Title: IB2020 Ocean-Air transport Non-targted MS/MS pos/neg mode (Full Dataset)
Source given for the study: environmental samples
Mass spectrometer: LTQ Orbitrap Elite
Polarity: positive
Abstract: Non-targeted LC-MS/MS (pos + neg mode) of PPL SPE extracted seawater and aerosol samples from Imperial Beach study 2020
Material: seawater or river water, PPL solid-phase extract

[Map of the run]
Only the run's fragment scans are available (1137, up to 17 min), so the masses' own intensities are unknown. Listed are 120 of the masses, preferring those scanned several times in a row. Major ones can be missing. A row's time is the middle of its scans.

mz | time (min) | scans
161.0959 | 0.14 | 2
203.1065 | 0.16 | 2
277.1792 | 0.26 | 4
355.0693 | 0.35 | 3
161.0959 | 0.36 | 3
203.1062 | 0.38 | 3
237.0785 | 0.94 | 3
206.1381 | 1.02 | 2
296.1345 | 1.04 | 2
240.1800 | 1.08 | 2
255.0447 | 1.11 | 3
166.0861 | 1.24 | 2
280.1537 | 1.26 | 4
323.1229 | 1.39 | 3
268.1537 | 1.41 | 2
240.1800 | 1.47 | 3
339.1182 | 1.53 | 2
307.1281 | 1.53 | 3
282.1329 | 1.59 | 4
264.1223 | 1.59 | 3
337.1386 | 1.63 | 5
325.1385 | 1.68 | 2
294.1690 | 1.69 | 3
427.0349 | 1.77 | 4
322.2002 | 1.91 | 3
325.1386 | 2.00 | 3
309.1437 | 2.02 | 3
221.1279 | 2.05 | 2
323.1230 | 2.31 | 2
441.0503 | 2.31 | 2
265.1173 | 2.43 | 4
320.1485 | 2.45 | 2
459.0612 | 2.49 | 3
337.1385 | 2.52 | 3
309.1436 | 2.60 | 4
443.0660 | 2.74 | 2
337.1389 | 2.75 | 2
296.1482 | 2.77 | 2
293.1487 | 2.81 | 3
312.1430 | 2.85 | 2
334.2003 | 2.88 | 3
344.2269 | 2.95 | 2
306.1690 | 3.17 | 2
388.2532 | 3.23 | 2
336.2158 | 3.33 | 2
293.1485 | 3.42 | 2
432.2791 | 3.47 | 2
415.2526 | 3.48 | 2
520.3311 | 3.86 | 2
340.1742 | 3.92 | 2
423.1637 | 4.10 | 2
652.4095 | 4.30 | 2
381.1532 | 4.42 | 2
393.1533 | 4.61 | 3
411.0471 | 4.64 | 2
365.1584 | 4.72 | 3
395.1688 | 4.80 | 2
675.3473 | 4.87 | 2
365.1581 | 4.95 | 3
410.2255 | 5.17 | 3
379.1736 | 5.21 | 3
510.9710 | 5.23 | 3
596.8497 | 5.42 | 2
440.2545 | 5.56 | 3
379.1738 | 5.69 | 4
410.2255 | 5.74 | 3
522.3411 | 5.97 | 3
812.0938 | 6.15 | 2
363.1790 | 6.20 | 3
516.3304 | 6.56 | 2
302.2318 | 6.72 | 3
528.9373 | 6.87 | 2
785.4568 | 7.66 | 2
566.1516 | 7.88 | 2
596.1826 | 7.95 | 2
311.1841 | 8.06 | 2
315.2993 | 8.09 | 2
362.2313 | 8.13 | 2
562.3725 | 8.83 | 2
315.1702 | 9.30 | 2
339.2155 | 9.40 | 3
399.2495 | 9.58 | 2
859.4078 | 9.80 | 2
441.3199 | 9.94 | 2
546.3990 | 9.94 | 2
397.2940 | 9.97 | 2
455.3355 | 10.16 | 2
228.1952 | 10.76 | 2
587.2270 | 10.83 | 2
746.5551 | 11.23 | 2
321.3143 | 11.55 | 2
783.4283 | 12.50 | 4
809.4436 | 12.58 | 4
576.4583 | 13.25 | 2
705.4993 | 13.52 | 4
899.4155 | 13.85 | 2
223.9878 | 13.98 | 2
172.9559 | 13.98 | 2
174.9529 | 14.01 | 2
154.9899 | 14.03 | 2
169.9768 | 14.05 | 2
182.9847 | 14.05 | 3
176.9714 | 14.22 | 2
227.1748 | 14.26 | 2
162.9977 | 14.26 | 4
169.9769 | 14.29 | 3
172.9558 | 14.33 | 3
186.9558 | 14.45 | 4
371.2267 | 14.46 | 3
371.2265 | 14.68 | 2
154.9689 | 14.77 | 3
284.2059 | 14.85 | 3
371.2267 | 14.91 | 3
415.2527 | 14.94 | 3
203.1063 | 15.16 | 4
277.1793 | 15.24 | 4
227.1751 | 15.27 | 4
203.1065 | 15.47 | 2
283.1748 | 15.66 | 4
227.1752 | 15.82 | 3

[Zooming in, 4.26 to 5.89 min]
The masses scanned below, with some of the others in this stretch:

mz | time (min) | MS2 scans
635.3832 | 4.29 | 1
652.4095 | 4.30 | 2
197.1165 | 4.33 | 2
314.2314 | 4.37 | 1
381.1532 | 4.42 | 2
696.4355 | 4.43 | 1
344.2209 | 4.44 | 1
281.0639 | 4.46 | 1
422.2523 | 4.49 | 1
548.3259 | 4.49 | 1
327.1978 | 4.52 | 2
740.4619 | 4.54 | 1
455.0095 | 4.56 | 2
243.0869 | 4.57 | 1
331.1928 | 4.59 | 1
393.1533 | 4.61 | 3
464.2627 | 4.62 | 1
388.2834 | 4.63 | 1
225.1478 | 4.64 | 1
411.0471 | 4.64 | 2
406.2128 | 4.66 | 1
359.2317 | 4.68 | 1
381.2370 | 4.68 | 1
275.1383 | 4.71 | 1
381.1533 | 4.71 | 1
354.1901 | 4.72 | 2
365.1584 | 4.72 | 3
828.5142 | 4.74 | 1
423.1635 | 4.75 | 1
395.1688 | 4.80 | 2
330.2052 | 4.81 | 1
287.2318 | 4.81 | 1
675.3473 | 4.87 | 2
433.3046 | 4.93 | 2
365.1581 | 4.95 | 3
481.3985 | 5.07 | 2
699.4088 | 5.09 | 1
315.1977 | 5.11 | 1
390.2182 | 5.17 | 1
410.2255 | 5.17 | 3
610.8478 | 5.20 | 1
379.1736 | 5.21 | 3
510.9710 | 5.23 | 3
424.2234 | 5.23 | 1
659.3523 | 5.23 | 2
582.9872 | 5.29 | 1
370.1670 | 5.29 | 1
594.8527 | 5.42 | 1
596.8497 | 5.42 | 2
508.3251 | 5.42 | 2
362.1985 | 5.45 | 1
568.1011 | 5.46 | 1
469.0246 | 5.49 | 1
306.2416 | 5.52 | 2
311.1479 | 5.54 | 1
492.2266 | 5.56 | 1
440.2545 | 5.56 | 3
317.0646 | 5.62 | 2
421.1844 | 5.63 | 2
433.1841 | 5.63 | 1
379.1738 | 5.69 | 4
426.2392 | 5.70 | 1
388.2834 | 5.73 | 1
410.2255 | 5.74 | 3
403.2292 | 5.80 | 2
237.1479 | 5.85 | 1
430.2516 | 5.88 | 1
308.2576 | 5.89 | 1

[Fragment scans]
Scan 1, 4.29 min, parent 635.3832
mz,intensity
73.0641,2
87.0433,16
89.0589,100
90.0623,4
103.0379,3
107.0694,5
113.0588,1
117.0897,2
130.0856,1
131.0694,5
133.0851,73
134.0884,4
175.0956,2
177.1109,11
[M+H]+ of C28H58O15, probably HO-PEG14-OH, OCCOCCOCCOCCOCCOCCOCCOCCOCCOCCOCCOCCOCCOCCO. Estimated probability 0.72. Likely class: Organooxygen compounds.
Peak formulas, by exact mass: 177.1109 = C8H17O4+; 133.0851 = C6H13O3+; 131.0694 = C6H11O3+; 107.0694 = C4H11O3+; 89.0589 = C4H9O2+; 87.0433 = C4H7O2+
Candidates for C28H58O15 [M+H]+, with the chance of each: HO-PEG14-OH, OCCOCCOCCOCCOCCOCCOCCOCCOCCOCCOCCOCCOCCOCCO: 0.72; something else: 0.28

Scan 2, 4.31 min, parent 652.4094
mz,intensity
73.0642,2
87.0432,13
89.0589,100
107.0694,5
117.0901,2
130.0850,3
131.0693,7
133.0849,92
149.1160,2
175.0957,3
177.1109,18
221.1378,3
Comes out with scan 1, and together they fit one molecule, C28H58O15, as [M+H]+ there and [M+NH4]+ here. Formula C28H58O15, ion [M+NH4]+. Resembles HO-PEG14-OH (OCCOCCOCCOCCOCCOCCOCCOCCOCCOCCOCCOCCOCCOCCO) but not peak for peak; possibly an isomer.
Peak formulas, by exact mass: 221.1378 = C10H21O5+; 177.1109 = C8H17O4+; 175.0957 = C8H15O4+; 133.0849 = C6H13O3+; 131.0693 = C6H11O3+; 117.0901 = C6H13O2+; 89.0589 = C4H9O2+; 87.0432 = C4H7O2+; 73.0642 = C4H9O+

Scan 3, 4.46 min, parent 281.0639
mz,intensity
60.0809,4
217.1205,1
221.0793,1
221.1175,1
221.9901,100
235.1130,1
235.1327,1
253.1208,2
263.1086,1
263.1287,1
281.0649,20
Composition C13H18BrN2+; not identified further. Estimated probability 0.99.
Peak formulas, by exact mass: 281.0649 = precursor; 221.9901 = C10H9BrN+ (C3H9N lost); 60.0809 = C3H10N+
Candidates for C13H18BrN2 [M]+, with the chance of each: 2-(5-bromo-1H-indol-3-yl)ethyl-trimethylazanium, C[N+](C)(C)CCc1c[nH]c2ccc(Br)cc12: 0.07; C[N+](C)(C)CCc1c[nH]c2cc(Br)ccc12 (in silico): 0.06; something else: 0.87

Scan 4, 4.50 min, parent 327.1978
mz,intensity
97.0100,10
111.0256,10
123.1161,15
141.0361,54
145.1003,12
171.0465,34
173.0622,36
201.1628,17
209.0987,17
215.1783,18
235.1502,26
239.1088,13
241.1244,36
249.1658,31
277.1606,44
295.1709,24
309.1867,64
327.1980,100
Composition C18H31O3S+; not identified further. Estimated probability 0.97.
Peak formulas, by exact mass: 327.1980 = precursor; 309.1867 = C18H29O2S+ (H2O lost); 295.1709 = C17H27O2S+ (CH4O lost); 277.1606 = C17H25OS+; 249.1658 = C16H25S+ (C2H6O3 lost); 241.1244 = C13H21O2S+ (C5H10O lost); 239.1088 = C13H19O2S+ (C5H12O lost); 235.1502 = C15H23S+ (C3H8O3 lost); 215.1783 = C16H23+; 209.0987 = C12H17OS+ (C6H14O2 lost); 201.1628 = C15H21+; 173.0622 = C8H13O2S+ (C10H18O lost); 171.0465 = C8H11O2S+ (C10H20O lost); 145.1003 = C11H13+; 141.0361 = C7H9OS+ (C11H22O2 lost); 123.1161 = C9H15+; 111.0256 = C6H7S+; 97.0100 = C5H5S+

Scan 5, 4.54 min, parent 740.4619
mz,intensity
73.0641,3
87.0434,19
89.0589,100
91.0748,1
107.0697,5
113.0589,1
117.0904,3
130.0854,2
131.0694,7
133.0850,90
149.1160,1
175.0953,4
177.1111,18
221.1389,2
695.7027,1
[M+NH4]+ of C32H66O17, probably HO-PEG16-OH, OCCOCCOCCOCCOCCOCCOCCOCCOCCOCCOCCOCCOCCOCCOCCOCCO. Estimated probability 0.84. Likely class: Organooxygen compounds.
Peak formulas, by exact mass: 177.1111 = C8H17O4+; 133.0850 = C6H13O3+; 131.0694 = C6H11O3+; 107.0697 = C4H11O3+; 89.0589 = C4H9O2+; 87.0434 = C4H7O2+
Candidates for C32H66O17 [M+NH4]+, with the chance of each: HO-PEG16-OH, OCCOCCOCCOCCOCCOCCOCCOCCOCCOCCOCCOCCOCCOCCOCCOCCO: 0.84; something else: 0.16

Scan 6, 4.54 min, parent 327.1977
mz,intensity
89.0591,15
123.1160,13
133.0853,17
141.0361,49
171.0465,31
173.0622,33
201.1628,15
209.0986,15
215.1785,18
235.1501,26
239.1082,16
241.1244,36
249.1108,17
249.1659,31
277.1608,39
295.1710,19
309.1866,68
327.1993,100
Mass differences fit H2O to 309.1866, CH4O to 295.1710. By mass alone: 133.0853 C6H13O3+, 123.1160 C9H15+, 89.0591 C4H9O2+.

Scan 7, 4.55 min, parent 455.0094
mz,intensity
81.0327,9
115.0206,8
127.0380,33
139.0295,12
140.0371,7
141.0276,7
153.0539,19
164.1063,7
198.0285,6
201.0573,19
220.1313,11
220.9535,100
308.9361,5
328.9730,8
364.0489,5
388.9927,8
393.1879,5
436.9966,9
By mass alone: 164.1063 C10H14NO+, 153.0539 C8H9O3+, 127.0380 C6H7O3+, 81.0327 C5H5O+.

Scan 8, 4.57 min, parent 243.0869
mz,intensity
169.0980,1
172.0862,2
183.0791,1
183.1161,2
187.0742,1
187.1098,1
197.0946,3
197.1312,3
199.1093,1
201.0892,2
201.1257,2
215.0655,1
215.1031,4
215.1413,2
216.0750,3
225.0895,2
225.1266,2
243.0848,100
Composition C12H11N4O2+; not identified further. This scan alone may not settle the call.

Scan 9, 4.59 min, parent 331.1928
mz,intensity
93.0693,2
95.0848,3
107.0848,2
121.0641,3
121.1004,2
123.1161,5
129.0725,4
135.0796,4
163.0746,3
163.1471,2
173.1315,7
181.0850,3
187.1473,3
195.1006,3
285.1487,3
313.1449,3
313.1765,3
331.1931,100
Candidate ion formulas, none certain: C17H31O4S+ 0.58. The first would be C17H30O4S as [M+H]+. Assuming C17H31O4S+: assigned ions: 195.1006 C11H15O3+, 187.1473 C14H19+, 181.0850 C10H13O3+, 173.1315 C13H17+, 163.1471 C12H19+, 163.0746 C10H11O2+, 135.0796 C9H11O+, 129.0725 C7H13S+, 123.1161 C9H15+, 121.1004 C9H13+, 121.0641 C8H9O+, 107.0848 C8H11+, 95.0848 C7H11+, 93.0693 C7H9+.

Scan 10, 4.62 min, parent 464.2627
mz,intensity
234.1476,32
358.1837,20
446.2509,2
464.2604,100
Tentative composition C25H38NO7+. Estimated probability 0.54.
Peak formulas, by exact mass: 464.2604 = precursor; 446.2509 = C25H36NO6+ (H2O lost); 358.1837 = C17H28NO7+ (C8H10 lost); 234.1476 = C14H20NO2+

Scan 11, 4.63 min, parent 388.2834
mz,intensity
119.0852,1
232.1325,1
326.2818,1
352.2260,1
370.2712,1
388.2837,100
Composition C24H38NO3+; not identified further. Estimated probability 0.99.
Peak formulas, by exact mass: 388.2837 = precursor; 370.2712 = C24H36NO2+ (H2O lost); 326.2818 = C23H36N+ (CH2O3 lost); 232.1325 = C14H18NO2+ (C10H20O lost); 119.0852 = C9H11+

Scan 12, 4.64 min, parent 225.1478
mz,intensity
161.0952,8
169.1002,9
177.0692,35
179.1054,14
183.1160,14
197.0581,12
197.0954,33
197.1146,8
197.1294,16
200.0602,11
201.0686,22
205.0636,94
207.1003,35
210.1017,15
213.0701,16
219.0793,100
Composition C13H21O3+; not identified further. This scan alone may not settle the call.

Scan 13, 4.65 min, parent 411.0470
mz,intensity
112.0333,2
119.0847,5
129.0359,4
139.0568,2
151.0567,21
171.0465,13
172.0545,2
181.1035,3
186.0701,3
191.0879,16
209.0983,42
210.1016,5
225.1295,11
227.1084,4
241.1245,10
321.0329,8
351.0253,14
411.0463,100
Candidate ion formulas, none certain: C16H20BrN4O2S+ 0.27. Mass differences fit C2H4O2 to 351.0253. By mass alone: 119.0847 C9H11+.

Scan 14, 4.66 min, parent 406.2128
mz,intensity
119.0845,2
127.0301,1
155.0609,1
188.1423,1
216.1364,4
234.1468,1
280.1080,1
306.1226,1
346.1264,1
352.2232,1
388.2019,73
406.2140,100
Likely formula C23H32ClNO3 ([M+H]+, ion C23H33ClNO3+). Estimated probability 0.82.
Peak formulas, by exact mass: 406.2140 = precursor; 388.2019 = C23H31ClNO2+ (H2O lost); 216.1364 = C14H18NO+ (C9H15ClO2 lost)
Candidates for C23H32ClNO3 [M+H]+, with the chance of each: halichlorine, CC1C=CC(O)C=C(Cl)CCOC(=O)C2=CCC3CCCC4(CCCC14)N3C2: 0.46; something else: 0.54

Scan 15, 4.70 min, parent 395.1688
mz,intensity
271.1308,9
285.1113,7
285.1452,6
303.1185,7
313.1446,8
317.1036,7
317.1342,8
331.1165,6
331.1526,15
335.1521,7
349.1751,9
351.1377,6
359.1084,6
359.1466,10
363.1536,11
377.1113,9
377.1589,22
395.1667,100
Likely formula C20H26O8 ([M+H]+, ion C20H27O8+). Estimated probability 0.89.
Peak formulas, by exact mass: 395.1667 = precursor; 359.1466 = C20H23O6+ (2 H2O lost); 331.1526 = C19H23O5+ (CH2O2 + H2O lost); 331.1165 = C18H19O6+; 285.1113 = C17H17O4+; 271.1308 = C17H19O3+ (C3H8O5 lost)

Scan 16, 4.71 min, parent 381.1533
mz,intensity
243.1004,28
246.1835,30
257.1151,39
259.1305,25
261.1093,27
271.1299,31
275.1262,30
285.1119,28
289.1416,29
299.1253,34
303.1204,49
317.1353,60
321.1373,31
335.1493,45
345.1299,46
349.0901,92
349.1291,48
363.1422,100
Mass differences fit H2O to 363.1422, 2 H2O to 345.1299, CH2O2 + H2O to 317.1353.

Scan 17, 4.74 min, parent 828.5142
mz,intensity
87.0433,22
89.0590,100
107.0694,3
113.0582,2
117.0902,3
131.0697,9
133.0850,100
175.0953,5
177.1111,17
[M+NH4]+ of C36H74O19, probably OCCOCCOCCOCCOCCOCCOCCOCCOCCOCCOCCOCCOCCOCCOCCOCCOCCOCCO. Estimated probability 0.70. Likely class: Organooxygen compounds.
Peak formulas, by exact mass: 177.1111 = C8H17O4+; 175.0953 = C8H15O4+; 133.0850 = C6H13O3+; 131.0697 = C6H11O3+; 89.0590 = C4H9O2+; 87.0433 = C4H7O2+
Candidates for C36H74O19 [M+NH4]+, with the chance of each: OCCOCCOCCOCCOCCOCCOCCOCCOCCOCCOCCOCCOCCOCCOCCOCCOCCOCCO: 0.70; something else: 0.30

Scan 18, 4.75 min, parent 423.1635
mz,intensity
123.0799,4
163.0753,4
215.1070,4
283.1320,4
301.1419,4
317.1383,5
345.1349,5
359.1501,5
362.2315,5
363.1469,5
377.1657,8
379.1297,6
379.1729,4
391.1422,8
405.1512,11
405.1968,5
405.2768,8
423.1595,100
Mass differences fit H2O to 405.1512, CO2 to 379.1729. By mass alone: 123.0799 C8H11O+.

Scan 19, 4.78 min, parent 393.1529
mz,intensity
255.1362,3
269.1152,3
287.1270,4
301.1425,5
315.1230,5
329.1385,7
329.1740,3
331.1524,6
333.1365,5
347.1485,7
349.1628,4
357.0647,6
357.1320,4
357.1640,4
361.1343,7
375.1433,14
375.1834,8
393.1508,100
Composition C20H25O8+; not identified further.

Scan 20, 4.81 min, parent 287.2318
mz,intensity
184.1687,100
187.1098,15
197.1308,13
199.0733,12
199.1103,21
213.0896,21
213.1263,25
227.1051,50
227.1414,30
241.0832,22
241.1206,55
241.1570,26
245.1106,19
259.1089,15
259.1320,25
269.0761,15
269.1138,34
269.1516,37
Tentative composition C15H31N2O3+. This scan alone may not settle the call.

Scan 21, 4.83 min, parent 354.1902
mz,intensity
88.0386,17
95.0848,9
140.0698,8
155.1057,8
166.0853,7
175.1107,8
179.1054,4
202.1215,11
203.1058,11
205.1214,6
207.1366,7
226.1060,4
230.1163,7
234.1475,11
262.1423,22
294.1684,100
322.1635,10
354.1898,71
Composition C18H28NO6+; not identified further. Estimated probability 0.99.
Peak formulas, by exact mass: 354.1898 = precursor; 322.1635 = C17H24NO5+ (CH4O lost); 294.1684 = C16H24NO4+ (C2H4O2 lost); 262.1423 = C15H20NO3+ (C3H8O3 lost); 234.1475 = C14H20NO2+ (C4H8O4 lost); 226.1060 = C11H16NO4+ (C7H12O2 lost); 207.1366 = C13H19O2+ (C5H9NO4 lost); 205.1214 = C13H17O2+ (C5H11NO4 lost); 203.1058 = C13H15O2+ (C5H13NO4 lost); 202.1215 = C13H16NO+ (C5H12O5 lost); 179.1054 = C11H15O2+ (C7H13NO4 lost); 175.1107 = C12H15O+ (C6H13NO5 lost); 166.0853 = C9H12NO2+ (C9H16O4 lost); 155.1057 = C9H15O2+ (C9H13NO4 lost); 140.0698 = C7H10NO2+; 95.0848 = C7H11+; 88.0386 = C3H6NO2+

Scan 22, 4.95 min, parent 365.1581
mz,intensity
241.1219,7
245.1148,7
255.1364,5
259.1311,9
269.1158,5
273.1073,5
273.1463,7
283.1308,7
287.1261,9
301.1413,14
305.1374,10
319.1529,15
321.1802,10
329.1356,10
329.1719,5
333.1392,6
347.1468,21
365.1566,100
Likely formula C19H24O7 ([M+H]+, ion C19H25O7+). Estimated probability 0.95.
Peak formulas, by exact mass: 365.1566 = precursor; 347.1468 = C19H23O6+ (H2O lost); 329.1356 = C19H21O5+ (2 H2O lost); 319.1529 = C18H23O5+ (CH2O2 lost); 305.1374 = C17H21O5+ (C2H4O2 lost); 301.1413 = C18H21O4+ (CH2O2 + H2O lost); 287.1261 = C17H19O4+ (C2H6O3 lost); 283.1308 = C18H19O3+; 273.1463 = C17H21O3+ (C2H4O4 lost); 269.1158 = C17H17O3+; 259.1311 = C16H19O3+ (C3H6O4 lost); 255.1364 = C17H19O2+ (C2H6O5 lost); 245.1148 = C15H17O3+ (C4H8O4 lost)

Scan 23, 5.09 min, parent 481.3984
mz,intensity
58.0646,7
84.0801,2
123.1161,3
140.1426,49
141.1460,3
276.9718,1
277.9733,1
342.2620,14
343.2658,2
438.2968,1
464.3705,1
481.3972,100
Composition C28H53N2O4+; not identified further. Estimated probability 1.00. Likely class: Fatty Acyls.
Peak formulas, by exact mass: 481.3972 = precursor; 342.2620 = C19H36NO4+ (C9H17N lost); 140.1426 = C9H18N+; 123.1161 = C9H15+; 58.0646 = C3H8N+

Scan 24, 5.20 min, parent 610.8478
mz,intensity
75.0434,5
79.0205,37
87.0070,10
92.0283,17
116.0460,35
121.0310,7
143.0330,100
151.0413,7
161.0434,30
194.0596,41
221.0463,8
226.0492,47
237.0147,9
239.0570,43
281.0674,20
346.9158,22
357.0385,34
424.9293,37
By mass alone: 161.0434 C6H9O5+, 143.0330 C6H7O4+, 87.0070 C3H3O3+, 75.0434 C3H7O2+.

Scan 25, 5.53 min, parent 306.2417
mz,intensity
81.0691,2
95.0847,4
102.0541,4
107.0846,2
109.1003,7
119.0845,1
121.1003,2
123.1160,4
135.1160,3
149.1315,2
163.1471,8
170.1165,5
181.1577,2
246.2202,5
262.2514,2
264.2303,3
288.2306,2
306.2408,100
Composition C19H32NO2+; not identified further. Estimated probability 0.99.
Peak formulas, by exact mass: 306.2408 = precursor; 288.2306 = C19H30NO+ (H2O lost); 264.2303 = C17H30NO+ (C2H2O lost); 262.2514 = C18H32N+ (CO2 lost); 246.2202 = C17H28N+ (C2H4O2 lost); 181.1577 = C12H21O+ (C7H11NO lost); 170.1165 = C9H16NO2+ (C10H16 lost); 163.1471 = C12H19+ (C7H13NO2 lost); 149.1315 = C11H17+ (C8H15NO2 lost); 135.1160 = C10H15+ (C9H17NO2 lost); 123.1160 = C9H15+ (C10H17NO2 lost); 121.1003 = C9H13+ (C10H19NO2 lost); 119.0845 = C9H11+ (C10H21NO2 lost); 109.1003 = C8H13+ (C11H19NO2 lost); 107.0846 = C8H11+ (C11H21NO2 lost); 102.0541 = C4H8NO2+; 95.0847 = C7H11+; 81.0691 = C6H9+

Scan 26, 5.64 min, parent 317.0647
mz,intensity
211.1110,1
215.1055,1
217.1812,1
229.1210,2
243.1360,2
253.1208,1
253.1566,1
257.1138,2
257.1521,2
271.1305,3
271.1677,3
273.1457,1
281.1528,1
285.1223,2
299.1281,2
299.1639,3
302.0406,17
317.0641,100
Composition C16H13O7+; not identified further. Estimated probability 0.94.
Peak formulas, by exact mass: 317.0641 = precursor; 302.0406 = C15H10O7+•

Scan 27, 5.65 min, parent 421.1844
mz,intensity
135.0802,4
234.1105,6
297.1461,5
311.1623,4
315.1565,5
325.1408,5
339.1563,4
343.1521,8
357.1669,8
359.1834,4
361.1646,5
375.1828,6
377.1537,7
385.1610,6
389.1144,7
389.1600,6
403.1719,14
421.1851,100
Likely formula C22H28O8 ([M+H]+, ion C22H29O8+). Estimated probability 0.83. Likely class: Prenol lipids.
Peak formulas, by exact mass: 421.1851 = precursor; 403.1719 = C22H27O7+ (H2O lost); 385.1610 = C22H25O6+ (2 H2O lost); 359.1834 = C21H27O5+ (CH2O3 lost); 357.1669 = C21H25O5+ (CH2O2 + H2O lost); 343.1521 = C20H23O5+ (C2H6O3 lost); 339.1563 = C21H23O4+; 325.1408 = C20H21O4+; 315.1565 = C19H23O4+ (C3H6O4 lost); 311.1623 = C20H23O3+ (C2H6O5 lost); 297.1461 = C19H21O3+ (C3H8O5 lost); 135.0802 = C9H11O+

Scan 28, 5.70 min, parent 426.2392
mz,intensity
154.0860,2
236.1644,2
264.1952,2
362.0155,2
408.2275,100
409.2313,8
Composition C24H37KNO3+; not identified further. Another ion of the same compound would help confirm this. Estimated probability 0.96.
Peak formulas, by exact mass: 408.2275 = C24H35KNO2+ (H2O lost)

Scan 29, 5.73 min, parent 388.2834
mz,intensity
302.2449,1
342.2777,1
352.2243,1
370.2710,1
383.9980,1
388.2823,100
Composition C24H38NO3+; not identified further. Estimated probability 0.99.
Peak formulas, by exact mass: 388.2823 = precursor; 370.2710 = C24H36NO2+ (H2O lost); 342.2777 = C23H36NO+ (CH2O2 lost); 302.2449 = C20H32NO+ (C4H6O2 lost)
Candidates for C24H37NO3 [M+H]+, with the chance of each: CC(C)CN1CC2=C(CCC3C2(C)CCC2C(C)(C(=O)O)CCCC23C)C1=O: 0.15; Flavichalasine H, CC1=CC2C=C(C)C(C)C3C(CC(C)C)NC(=O)C23C(=O)CCCC(O)CC1: 0.03; CC(C)CN1CC2=C(C1=O)C1(C)CCC3C(C)(C(=O)O)CCCC3(C)C1CC2: 0.03; something else: 0.79

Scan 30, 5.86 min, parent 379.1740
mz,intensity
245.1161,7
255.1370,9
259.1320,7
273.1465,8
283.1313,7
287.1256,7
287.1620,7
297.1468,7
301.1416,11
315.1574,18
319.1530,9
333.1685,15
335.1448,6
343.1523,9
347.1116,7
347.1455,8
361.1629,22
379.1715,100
Likely formula C20H26O7 ([M+H]+, ion C20H27O7+). Estimated probability 0.94.
Peak formulas, by exact mass: 379.1715 = precursor; 361.1629 = C20H25O6+ (H2O lost); 347.1455 = C19H23O6+ (CH4O lost); 343.1523 = C20H23O5+ (2 H2O lost); 333.1685 = C19H25O5+ (CH2O2 lost); 319.1530 = C18H23O5+ (C2H4O2 lost); 315.1574 = C19H23O4+ (CH2O2 + H2O lost); 301.1416 = C18H21O4+ (C2H6O3 lost); 297.1468 = C19H21O3+; 287.1620 = C18H23O3+ (C2H4O4 lost); 287.1256 = C17H19O4+ (C3H8O3 lost); 283.1313 = C18H19O3+; 273.1465 = C17H21O3+ (C3H6O4 lost); 259.1320 = C16H19O3+ (C4H8O4 lost); 255.1370 = C17H19O2+ (C3H8O5 lost); 245.1161 = C15H17O3+ (C5H10O4 lost)

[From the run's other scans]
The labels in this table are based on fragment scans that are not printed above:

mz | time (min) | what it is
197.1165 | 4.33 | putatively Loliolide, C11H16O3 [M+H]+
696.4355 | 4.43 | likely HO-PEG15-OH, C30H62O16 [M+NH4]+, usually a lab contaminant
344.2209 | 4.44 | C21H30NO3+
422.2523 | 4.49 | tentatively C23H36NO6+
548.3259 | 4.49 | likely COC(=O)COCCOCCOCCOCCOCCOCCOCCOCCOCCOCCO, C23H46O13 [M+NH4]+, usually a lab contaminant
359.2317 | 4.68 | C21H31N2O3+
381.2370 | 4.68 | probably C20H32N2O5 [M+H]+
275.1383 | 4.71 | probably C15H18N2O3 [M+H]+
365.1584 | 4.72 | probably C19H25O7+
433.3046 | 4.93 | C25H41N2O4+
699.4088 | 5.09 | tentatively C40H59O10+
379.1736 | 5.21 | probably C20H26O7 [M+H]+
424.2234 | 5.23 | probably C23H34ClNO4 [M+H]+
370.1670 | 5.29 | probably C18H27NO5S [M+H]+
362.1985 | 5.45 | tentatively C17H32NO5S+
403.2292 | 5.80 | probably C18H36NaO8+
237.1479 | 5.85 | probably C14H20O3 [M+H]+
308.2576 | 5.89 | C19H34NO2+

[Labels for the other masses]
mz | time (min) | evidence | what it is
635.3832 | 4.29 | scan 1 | likely HO-PEG14-OH, C28H58O15 [M+H]+, usually a lab contaminant
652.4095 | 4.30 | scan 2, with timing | probably [M+NH4]+ of the molecule that gives 635.3832 (likely HO-PEG14-OH), usually a lab contaminant
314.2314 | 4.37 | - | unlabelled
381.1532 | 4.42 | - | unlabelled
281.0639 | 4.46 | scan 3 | C13H18BrN2+
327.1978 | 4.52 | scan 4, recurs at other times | C18H31O3S+ (perhaps background, or a peak's tail)
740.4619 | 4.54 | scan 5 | likely HO-PEG16-OH, C32H66O17 [M+NH4]+, usually a lab contaminant
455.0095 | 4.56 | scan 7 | unlabelled
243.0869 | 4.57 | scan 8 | probably C12H11N4O2+
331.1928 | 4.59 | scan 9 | unlabelled
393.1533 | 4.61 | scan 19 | probably C20H25O8+
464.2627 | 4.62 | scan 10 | tentatively C25H38NO7+
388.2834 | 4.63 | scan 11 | C24H38NO3+
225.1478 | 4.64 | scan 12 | probably C13H21O3+
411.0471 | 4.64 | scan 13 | unlabelled
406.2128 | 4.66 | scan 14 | probably C23H32ClNO3 [M+H]+
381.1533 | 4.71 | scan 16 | unlabelled
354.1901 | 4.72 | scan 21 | C18H28NO6+
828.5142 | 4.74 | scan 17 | likely OCCOCCOCCOCCOCCOCCOCCOCCOCCOCCOCCOCCOCCOCCOCCOCCOCCOCCO, C36H74O19 [M+NH4]+, usually a lab contaminant
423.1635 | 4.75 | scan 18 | unlabelled
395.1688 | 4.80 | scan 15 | probably C20H26O8 [M+H]+
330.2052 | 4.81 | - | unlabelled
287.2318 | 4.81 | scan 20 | tentatively C15H31N2O3+
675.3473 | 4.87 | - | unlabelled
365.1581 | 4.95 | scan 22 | probably C19H24O7 [M+H]+
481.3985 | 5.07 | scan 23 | C28H53N2O4+
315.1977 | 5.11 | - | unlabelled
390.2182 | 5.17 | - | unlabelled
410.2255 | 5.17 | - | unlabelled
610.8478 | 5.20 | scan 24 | unlabelled
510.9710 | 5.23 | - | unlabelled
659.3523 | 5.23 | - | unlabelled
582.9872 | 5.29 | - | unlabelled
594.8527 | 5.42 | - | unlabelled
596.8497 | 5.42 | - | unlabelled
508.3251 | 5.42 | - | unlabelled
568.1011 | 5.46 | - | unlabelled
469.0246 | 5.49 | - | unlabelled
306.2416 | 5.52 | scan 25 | C19H32NO2+
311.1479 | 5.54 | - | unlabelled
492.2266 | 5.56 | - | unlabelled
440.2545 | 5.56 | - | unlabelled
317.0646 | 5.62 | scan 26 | C16H13O7+
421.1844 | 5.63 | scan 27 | probably C22H28O8 [M+H]+
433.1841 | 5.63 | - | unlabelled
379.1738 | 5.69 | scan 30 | probably C20H26O7 [M+H]+
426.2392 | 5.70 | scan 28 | probably C24H37KNO3+
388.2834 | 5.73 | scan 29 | C24H38NO3+
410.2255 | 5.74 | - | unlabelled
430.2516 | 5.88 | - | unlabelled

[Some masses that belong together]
- At 4.29 min, 2 masses probably come from one molecule, likely HO-PEG14-OH (C28H58O15), usually a lab contaminant: 635.3832 [M+H]+ and 652.4095 [M+NH4]+.